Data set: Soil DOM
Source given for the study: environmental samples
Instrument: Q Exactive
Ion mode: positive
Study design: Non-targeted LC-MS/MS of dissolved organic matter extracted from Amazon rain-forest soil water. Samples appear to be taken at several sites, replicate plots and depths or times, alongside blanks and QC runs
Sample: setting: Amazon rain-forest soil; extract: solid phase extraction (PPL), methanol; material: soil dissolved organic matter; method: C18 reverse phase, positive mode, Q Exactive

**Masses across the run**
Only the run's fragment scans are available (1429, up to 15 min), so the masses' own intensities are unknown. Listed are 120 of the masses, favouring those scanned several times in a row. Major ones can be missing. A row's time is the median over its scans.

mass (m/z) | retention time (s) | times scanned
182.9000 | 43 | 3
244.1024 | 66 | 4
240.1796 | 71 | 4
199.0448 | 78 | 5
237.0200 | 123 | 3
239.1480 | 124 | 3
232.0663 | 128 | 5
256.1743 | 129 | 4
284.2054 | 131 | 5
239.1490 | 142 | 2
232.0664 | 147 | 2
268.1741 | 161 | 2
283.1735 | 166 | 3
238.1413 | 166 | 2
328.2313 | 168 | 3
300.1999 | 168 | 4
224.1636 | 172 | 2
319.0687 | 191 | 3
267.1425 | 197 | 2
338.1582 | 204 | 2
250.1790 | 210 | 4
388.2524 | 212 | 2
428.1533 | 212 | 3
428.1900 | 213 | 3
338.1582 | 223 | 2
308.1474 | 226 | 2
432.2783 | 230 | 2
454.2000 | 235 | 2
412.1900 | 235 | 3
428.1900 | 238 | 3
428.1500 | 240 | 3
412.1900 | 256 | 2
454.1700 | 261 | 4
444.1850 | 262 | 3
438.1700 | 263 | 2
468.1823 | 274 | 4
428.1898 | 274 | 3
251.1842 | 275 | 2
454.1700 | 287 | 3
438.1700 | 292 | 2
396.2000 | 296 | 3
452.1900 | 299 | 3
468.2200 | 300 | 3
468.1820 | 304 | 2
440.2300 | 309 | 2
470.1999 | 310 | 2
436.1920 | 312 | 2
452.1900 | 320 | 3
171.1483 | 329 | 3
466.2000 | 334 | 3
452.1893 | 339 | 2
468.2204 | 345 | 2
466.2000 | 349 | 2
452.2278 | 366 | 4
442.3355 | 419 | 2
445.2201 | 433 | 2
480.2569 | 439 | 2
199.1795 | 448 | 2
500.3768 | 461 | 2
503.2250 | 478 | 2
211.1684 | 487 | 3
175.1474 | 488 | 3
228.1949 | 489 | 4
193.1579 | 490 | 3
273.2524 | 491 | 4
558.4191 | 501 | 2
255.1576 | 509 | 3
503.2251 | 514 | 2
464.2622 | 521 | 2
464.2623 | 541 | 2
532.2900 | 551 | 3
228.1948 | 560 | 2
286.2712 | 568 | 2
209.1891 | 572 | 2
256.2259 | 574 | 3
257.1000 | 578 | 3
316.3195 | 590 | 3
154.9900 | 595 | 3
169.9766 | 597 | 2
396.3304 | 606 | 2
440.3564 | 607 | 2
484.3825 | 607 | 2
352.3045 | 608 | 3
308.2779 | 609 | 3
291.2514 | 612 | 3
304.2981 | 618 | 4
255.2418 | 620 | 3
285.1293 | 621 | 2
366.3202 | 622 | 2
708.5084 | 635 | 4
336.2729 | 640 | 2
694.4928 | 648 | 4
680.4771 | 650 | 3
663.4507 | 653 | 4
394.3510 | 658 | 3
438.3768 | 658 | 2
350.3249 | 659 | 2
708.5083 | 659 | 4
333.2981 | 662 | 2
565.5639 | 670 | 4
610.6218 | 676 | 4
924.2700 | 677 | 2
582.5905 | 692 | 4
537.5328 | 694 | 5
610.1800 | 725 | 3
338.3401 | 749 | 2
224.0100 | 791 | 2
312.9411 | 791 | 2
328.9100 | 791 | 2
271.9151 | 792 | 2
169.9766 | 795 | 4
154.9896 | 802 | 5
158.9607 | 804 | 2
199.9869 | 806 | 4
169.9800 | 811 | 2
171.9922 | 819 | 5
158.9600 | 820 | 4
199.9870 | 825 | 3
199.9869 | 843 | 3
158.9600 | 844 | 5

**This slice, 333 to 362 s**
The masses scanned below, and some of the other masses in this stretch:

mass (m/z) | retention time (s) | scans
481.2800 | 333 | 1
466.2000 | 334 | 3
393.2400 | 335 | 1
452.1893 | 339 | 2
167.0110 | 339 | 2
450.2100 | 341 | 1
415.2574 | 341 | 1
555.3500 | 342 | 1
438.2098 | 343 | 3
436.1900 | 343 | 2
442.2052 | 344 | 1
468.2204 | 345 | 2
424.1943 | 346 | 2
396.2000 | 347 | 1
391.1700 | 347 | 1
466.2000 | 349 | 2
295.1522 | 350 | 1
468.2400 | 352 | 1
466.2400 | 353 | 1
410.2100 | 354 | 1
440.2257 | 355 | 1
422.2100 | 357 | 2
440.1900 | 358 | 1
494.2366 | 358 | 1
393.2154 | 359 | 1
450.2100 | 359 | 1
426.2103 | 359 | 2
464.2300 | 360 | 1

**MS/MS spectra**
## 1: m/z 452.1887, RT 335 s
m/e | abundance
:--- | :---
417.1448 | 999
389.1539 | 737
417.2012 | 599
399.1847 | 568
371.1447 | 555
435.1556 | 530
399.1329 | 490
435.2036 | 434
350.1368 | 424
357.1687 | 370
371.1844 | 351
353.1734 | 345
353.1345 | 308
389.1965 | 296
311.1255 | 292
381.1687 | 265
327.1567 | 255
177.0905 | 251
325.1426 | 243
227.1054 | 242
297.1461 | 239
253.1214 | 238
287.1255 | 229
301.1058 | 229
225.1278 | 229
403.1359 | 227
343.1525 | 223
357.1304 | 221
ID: Ion formula C22H30NO9+; adduct and structure open. This scan alone may not settle the call.

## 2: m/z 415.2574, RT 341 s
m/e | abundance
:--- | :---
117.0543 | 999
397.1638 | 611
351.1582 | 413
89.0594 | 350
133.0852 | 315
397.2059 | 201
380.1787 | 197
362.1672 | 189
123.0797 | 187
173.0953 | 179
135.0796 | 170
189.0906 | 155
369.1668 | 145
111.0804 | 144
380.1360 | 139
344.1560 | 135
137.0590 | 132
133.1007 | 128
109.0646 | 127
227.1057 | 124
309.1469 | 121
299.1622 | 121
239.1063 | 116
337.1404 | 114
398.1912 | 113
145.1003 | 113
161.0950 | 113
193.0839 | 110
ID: By mass alone: 145.1003 C11H13+, 135.0796 C9H11O+, 133.1007 C10H13+, 133.0852 C6H13O3+, 123.0797 C8H11O+, 117.0543 C5H9O3+, 111.0804 C7H11O+, 109.0646 C7H9O+, 89.0594 C4H9O2+. Possible markers: 133.0852 (polyethylene glycol unit), 89.0594 (polyethylene glycol unit).

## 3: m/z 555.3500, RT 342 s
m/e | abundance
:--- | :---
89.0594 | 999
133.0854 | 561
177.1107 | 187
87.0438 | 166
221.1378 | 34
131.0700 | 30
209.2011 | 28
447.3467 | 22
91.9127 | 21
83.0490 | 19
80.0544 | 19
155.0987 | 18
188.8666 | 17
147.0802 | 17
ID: Candidate ion formulas, none certain: C30H51O9+ 0.85. Assuming C30H51O9+: fragment formulas: 177.1107 C8H17O4+, 133.0854 C6H13O3+, 89.0594 C4H9O2+, 87.0438 C4H7O2+.

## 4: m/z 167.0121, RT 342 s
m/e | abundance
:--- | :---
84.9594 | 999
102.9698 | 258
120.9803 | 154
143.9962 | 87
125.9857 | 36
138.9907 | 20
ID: Reads as inorganic or metal-containing ion.

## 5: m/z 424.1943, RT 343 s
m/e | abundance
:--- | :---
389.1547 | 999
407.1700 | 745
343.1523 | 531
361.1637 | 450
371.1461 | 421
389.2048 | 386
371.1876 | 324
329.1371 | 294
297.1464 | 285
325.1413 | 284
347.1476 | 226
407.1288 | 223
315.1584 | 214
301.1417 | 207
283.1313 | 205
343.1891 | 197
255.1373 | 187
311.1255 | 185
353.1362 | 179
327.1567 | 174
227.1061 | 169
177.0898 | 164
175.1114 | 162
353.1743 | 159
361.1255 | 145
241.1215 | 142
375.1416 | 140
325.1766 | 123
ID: C21H30NO8+; most likely C21H26O8 as [M+NH4]+. No structure assigned.
Peak formulas, by exact mass: m/z 175.1114 C12H15O+; m/z 177.0898 C11H13O2+; m/z 227.1061 C15H15O2+; m/z 241.1215 C16H17O2+; m/z 255.1373 C17H19O2+; m/z 283.1313 C18H19O3+; m/z 297.1464 C19H21O3+; m/z 301.1417 C18H21O4+; m/z 311.1255 C19H19O4+; m/z 315.1584 C19H23O4+; m/z 325.1413 C20H21O4+; m/z 327.1567 C20H23O4+; m/z 329.1371 C19H21O5+; m/z 343.1523 C20H23O5+; m/z 347.1476 C19H23O6+ (loss of C2H7NO2); m/z 353.1362 C21H21O5+; m/z 361.1255 C19H21O7+; m/z 361.1637 C20H25O6+ (loss of CH5NO2); m/z 371.1461 C21H23O6+ (loss of 2 H2O + NH3); m/z 375.1416 C20H23O7+

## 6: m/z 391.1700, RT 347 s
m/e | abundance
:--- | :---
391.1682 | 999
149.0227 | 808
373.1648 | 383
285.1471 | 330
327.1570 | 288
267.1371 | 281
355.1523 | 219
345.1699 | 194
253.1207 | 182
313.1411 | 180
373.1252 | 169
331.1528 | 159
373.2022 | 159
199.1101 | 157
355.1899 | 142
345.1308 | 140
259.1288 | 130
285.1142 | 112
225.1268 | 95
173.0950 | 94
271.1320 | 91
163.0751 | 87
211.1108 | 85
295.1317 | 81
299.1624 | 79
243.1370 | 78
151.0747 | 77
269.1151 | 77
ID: Neutral losses: C5H8O4 to 259.1288.

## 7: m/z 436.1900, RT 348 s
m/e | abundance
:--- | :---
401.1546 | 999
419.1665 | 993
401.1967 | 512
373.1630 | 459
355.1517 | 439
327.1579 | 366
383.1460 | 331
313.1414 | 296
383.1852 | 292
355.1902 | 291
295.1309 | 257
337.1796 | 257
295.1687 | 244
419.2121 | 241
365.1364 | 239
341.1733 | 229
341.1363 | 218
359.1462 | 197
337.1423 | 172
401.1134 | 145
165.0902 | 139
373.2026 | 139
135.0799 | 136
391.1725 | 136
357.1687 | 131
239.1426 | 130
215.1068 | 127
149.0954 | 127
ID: By mass alone: 149.0954 C10H13O+, 135.0799 C9H11O+.

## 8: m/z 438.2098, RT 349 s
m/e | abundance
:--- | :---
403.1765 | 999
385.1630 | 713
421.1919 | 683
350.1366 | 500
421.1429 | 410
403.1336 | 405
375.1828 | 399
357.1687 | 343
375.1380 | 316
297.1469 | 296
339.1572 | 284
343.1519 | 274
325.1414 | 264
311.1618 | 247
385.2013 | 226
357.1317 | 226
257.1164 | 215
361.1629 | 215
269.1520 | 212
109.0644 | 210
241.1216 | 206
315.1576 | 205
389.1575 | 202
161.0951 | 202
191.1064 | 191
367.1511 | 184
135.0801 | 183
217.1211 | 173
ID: Ion formula C22H32NO8+; adduct and structure open.
Peak formulas, by exact mass: m/z 109.0644 C7H9O+; m/z 135.0801 C9H11O+; m/z 161.0951 C11H13O+; m/z 191.1064 C12H15O2+; m/z 217.1211 C14H17O2+; m/z 241.1216 C16H17O2+; m/z 257.1164 C16H17O3+; m/z 269.1520 C18H21O2+; m/z 297.1469 C19H21O3+; m/z 311.1618 C20H23O3+; m/z 315.1576 C19H23O4+; m/z 325.1414 C20H21O4+; m/z 339.1572 C21H23O4+; m/z 343.1519 C20H23O5+; m/z 350.1366 C21H20NO4+; m/z 357.1317 C20H21O6+; m/z 357.1687 C21H25O5+; m/z 361.1629 C20H25O6+ (loss of C2H7NO2); m/z 367.1511 C22H23O5+; m/z 385.1630 C22H25O6+ (loss of 2 H2O + NH3); m/z 389.1575 C21H25O7+

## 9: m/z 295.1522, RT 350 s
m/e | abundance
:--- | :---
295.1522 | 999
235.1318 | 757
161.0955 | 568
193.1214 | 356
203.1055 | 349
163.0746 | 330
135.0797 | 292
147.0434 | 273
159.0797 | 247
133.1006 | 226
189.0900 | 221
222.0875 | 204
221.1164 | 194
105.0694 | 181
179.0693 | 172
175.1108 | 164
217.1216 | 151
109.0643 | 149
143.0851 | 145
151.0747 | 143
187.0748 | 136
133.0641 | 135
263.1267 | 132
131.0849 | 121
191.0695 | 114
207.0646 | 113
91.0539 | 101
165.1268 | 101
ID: Ion formula probably C16H23O5+.
Peak formulas, by exact mass: m/z 91.0539 C7H7+; m/z 105.0694 C8H9+; m/z 109.0643 C7H9O+; m/z 131.0849 C10H11+; m/z 133.0641 C9H9O+; m/z 133.1006 C10H13+; m/z 135.0797 C9H11O+; m/z 143.0851 C11H11+; m/z 147.0434 C9H7O2+; m/z 151.0747 C9H11O2+; m/z 159.0797 C11H11O+; m/z 161.0955 C11H13O+; m/z 163.0746 C10H11O2+; m/z 165.1268 C11H17O+; m/z 175.1108 C12H15O+; m/z 179.0693 C10H11O3+; m/z 189.0900 C12H13O2+; m/z 191.0695 C11H11O3+; m/z 193.1214 C12H17O2+; m/z 203.1055 C13H15O2+ (loss of C3H8O3); m/z 207.0646 C11H11O4+ (loss of C5H12O); m/z 217.1216 C14H17O2+ (loss of C2H6O3); m/z 221.1164 C13H17O3+ (loss of C3H6O2); m/z 222.0875 C12H14O4+•; m/z 235.1318 C14H19O3+ (loss of C2H4O2); m/z 263.1267 C15H19O4+ (loss of CH4O); m/z 295.1522 C16H23O5+ precursor

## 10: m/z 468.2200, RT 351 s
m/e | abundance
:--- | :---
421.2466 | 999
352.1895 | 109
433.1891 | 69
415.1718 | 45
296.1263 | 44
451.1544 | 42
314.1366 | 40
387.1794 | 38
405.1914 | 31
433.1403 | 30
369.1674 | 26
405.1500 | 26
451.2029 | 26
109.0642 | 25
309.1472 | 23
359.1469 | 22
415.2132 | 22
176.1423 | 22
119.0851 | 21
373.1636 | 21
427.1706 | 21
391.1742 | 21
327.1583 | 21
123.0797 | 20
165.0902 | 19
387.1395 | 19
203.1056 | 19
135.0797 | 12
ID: Ion formula C23H34NO9+; adduct and structure open. This scan alone may not settle the call. Some main peaks are unassigned, so the spectrum may be mixed.

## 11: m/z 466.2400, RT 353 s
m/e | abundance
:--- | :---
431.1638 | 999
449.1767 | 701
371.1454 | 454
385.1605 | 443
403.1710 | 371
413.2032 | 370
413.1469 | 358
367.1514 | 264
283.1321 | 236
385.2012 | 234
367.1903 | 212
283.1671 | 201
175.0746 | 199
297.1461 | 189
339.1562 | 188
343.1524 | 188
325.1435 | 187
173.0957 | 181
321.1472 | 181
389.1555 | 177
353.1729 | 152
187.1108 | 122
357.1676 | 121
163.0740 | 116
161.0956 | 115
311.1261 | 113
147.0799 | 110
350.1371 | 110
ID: Ion formula probably C24H36NO8+. This scan alone may not settle the call.

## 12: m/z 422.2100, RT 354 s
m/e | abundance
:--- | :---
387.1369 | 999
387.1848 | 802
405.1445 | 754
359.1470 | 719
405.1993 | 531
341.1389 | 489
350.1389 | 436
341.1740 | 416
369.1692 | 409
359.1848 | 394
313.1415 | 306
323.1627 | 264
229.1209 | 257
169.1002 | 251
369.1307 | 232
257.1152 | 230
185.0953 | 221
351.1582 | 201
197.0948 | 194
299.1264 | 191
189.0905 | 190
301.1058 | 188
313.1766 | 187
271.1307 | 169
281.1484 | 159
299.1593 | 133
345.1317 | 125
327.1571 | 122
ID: By mass alone: 169.1002 C13H13+.

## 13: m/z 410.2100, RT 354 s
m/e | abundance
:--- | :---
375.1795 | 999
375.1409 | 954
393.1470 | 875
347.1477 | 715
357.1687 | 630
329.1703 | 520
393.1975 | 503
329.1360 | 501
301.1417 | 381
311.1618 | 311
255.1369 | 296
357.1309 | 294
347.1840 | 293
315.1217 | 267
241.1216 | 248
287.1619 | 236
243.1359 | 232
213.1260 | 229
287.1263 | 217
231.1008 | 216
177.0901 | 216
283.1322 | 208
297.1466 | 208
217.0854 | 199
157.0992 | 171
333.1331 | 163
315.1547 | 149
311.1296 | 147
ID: Not annotated.

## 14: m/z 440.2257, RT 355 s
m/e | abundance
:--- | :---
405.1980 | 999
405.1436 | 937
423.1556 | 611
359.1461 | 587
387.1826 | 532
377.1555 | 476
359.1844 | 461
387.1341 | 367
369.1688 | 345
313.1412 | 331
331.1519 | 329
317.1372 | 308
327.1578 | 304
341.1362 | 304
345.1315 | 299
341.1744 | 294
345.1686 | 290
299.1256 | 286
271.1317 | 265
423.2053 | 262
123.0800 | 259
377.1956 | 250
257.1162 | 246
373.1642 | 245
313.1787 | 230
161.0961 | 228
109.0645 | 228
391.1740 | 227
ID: C22H34NO8+; most likely C22H30O8 as [M+NH4]+. No structure assigned.
Peak formulas, by exact mass: m/z 109.0645 C7H9O+; m/z 123.0800 C8H11O+; m/z 161.0961 C11H13O+; m/z 313.1412 C19H21O4+; m/z 313.1787 C20H25O3+; m/z 327.1578 C20H23O4+; m/z 331.1519 C19H23O5+; m/z 341.1362 C20H21O5+; m/z 341.1744 C21H25O4+; m/z 345.1315 C19H21O6+; m/z 345.1686 C20H25O5+; m/z 359.1461 C20H23O6+; m/z 359.1844 C21H27O5+; m/z 369.1688 C22H25O5+; m/z 373.1642 C21H25O6+; m/z 377.1956 C21H29O6+ (loss of CH5NO2); m/z 391.1740 C21H27O7+

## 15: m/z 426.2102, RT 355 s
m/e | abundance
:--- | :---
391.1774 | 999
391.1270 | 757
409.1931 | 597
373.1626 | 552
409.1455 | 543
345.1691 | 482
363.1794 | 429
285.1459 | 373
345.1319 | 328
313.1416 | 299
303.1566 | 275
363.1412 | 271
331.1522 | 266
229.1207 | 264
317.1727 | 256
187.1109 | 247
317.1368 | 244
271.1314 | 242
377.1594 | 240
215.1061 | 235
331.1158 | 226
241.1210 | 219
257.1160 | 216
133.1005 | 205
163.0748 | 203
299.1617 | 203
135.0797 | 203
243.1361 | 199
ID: C21H32NO8+; most likely C21H28O8 as [M+NH4]+. No structure assigned.
Peak formulas, by exact mass: m/z 133.1005 C10H13+; m/z 135.0797 C9H11O+; m/z 163.0748 C10H11O2+; m/z 187.1109 C13H15O+; m/z 215.1061 C14H15O2+; m/z 229.1207 C15H17O2+; m/z 243.1361 C16H19O2+; m/z 299.1617 C19H23O3+; m/z 303.1566 C18H23O4+; m/z 313.1416 C19H21O4+; m/z 317.1368 C18H21O5+; m/z 317.1727 C19H25O4+; m/z 331.1158 C18H19O6+; m/z 331.1522 C19H23O5+; m/z 345.1319 C19H21O6+; m/z 345.1691 C20H25O5+; m/z 363.1412 C19H23O7+; m/z 363.1794 C20H27O6+ (loss of CH5NO2); m/z 373.1626 C21H25O6+ (loss of 2 H2O + NH3)

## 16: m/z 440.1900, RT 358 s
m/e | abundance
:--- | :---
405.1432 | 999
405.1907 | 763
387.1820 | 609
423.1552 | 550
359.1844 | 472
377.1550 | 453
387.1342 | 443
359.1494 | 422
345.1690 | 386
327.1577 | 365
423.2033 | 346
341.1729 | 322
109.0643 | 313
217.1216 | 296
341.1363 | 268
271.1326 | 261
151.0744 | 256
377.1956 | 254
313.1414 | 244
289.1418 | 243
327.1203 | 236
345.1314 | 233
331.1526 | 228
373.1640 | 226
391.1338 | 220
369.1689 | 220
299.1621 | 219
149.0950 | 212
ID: C21H30NO9+; most likely C21H26O9 as [M+NH4]+. No structure assigned.

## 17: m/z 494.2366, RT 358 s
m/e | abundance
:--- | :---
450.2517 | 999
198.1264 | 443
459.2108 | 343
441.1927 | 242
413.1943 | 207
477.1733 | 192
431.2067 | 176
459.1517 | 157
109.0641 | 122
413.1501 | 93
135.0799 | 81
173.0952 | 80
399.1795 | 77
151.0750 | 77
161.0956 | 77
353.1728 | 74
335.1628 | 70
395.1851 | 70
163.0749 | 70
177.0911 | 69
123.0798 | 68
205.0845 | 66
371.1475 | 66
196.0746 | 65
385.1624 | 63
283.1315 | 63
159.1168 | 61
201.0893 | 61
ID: By mass alone: 159.1168 C12H15+, 151.0750 C9H11O2+, 135.0799 C9H11O+, 123.0798 C8H11O+, 109.0641 C7H9O+.

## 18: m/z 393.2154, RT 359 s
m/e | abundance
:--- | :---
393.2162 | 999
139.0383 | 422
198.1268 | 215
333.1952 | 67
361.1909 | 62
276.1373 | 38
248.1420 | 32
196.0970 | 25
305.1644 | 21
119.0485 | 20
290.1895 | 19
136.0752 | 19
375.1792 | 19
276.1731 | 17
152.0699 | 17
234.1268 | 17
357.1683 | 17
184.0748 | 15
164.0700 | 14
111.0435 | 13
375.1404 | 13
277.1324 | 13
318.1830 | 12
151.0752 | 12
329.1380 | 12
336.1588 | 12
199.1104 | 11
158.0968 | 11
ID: C24H29N2O3+; most likely C24H28N2O3 as [M+H]+. No structure assigned.
Peak formulas, by exact mass: m/z 119.0485 C8H7O+; m/z 136.0752 C8H10NO+; m/z 139.0383 C7H7O3+; m/z 198.1268 C14H16N+; m/z 248.1420 C18H18N+; m/z 276.1373 C19H18NO+; m/z 276.1731 C20H22N+; m/z 290.1895 C21H24N+; m/z 305.1644 C20H21N2O+ (loss of C4H8O2); m/z 333.1952 C22H25N2O+ (loss of C2H4O2); m/z 361.1909 C23H25N2O2+ (loss of CH4O); m/z 393.2162 C24H29N2O3+ precursor

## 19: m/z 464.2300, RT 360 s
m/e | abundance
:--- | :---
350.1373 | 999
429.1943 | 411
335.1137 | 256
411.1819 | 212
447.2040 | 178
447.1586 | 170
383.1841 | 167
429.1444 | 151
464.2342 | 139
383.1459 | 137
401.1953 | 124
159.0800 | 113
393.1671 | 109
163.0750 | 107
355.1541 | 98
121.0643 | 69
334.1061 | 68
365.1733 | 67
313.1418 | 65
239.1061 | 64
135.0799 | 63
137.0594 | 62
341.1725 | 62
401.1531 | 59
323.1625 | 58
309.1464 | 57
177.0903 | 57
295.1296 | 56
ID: Neutral losses: NH3 to 447.2040, H2O + NH3 to 429.1943. By mass alone: 137.0594 C8H9O2+, 135.0799 C9H11O+, 121.0643 C8H9O+.

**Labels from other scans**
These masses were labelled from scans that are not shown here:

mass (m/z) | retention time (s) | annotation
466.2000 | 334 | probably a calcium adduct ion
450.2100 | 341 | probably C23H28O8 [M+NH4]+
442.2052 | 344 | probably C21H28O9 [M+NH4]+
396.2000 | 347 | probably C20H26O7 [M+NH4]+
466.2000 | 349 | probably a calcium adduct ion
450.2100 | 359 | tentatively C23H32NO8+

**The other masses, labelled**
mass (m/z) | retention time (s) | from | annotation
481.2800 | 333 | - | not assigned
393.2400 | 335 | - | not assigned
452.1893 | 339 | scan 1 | probably C22H30NO9+
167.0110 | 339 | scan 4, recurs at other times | probably an inorganic or metal-containing ion (perhaps background, or a peak's tail)
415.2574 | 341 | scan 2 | not assigned
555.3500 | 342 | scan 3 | not assigned
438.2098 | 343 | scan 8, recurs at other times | C22H32NO8+ (perhaps background, or a peak's tail)
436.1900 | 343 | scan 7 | not assigned
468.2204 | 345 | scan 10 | probably C23H34NO9+ (the spectrum may be mixed)
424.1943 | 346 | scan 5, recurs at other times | probably C21H26O8 [M+NH4]+ (perhaps background, or a peak's tail)
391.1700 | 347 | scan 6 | not assigned
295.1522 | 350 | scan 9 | tentatively C16H23O5+
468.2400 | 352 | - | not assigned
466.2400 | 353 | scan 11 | tentatively C24H36NO8+
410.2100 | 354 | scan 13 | not assigned
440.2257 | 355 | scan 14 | probably C22H30O8 [M+NH4]+
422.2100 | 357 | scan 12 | not assigned
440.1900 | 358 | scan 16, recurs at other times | probably C21H26O9 [M+NH4]+ (perhaps background, or a peak's tail)
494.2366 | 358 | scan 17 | not assigned
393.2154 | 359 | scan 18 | probably C24H28N2O3 [M+H]+
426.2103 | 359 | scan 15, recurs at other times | probably C21H28O8 [M+NH4]+ (perhaps background, or a peak's tail)
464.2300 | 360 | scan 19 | not assigned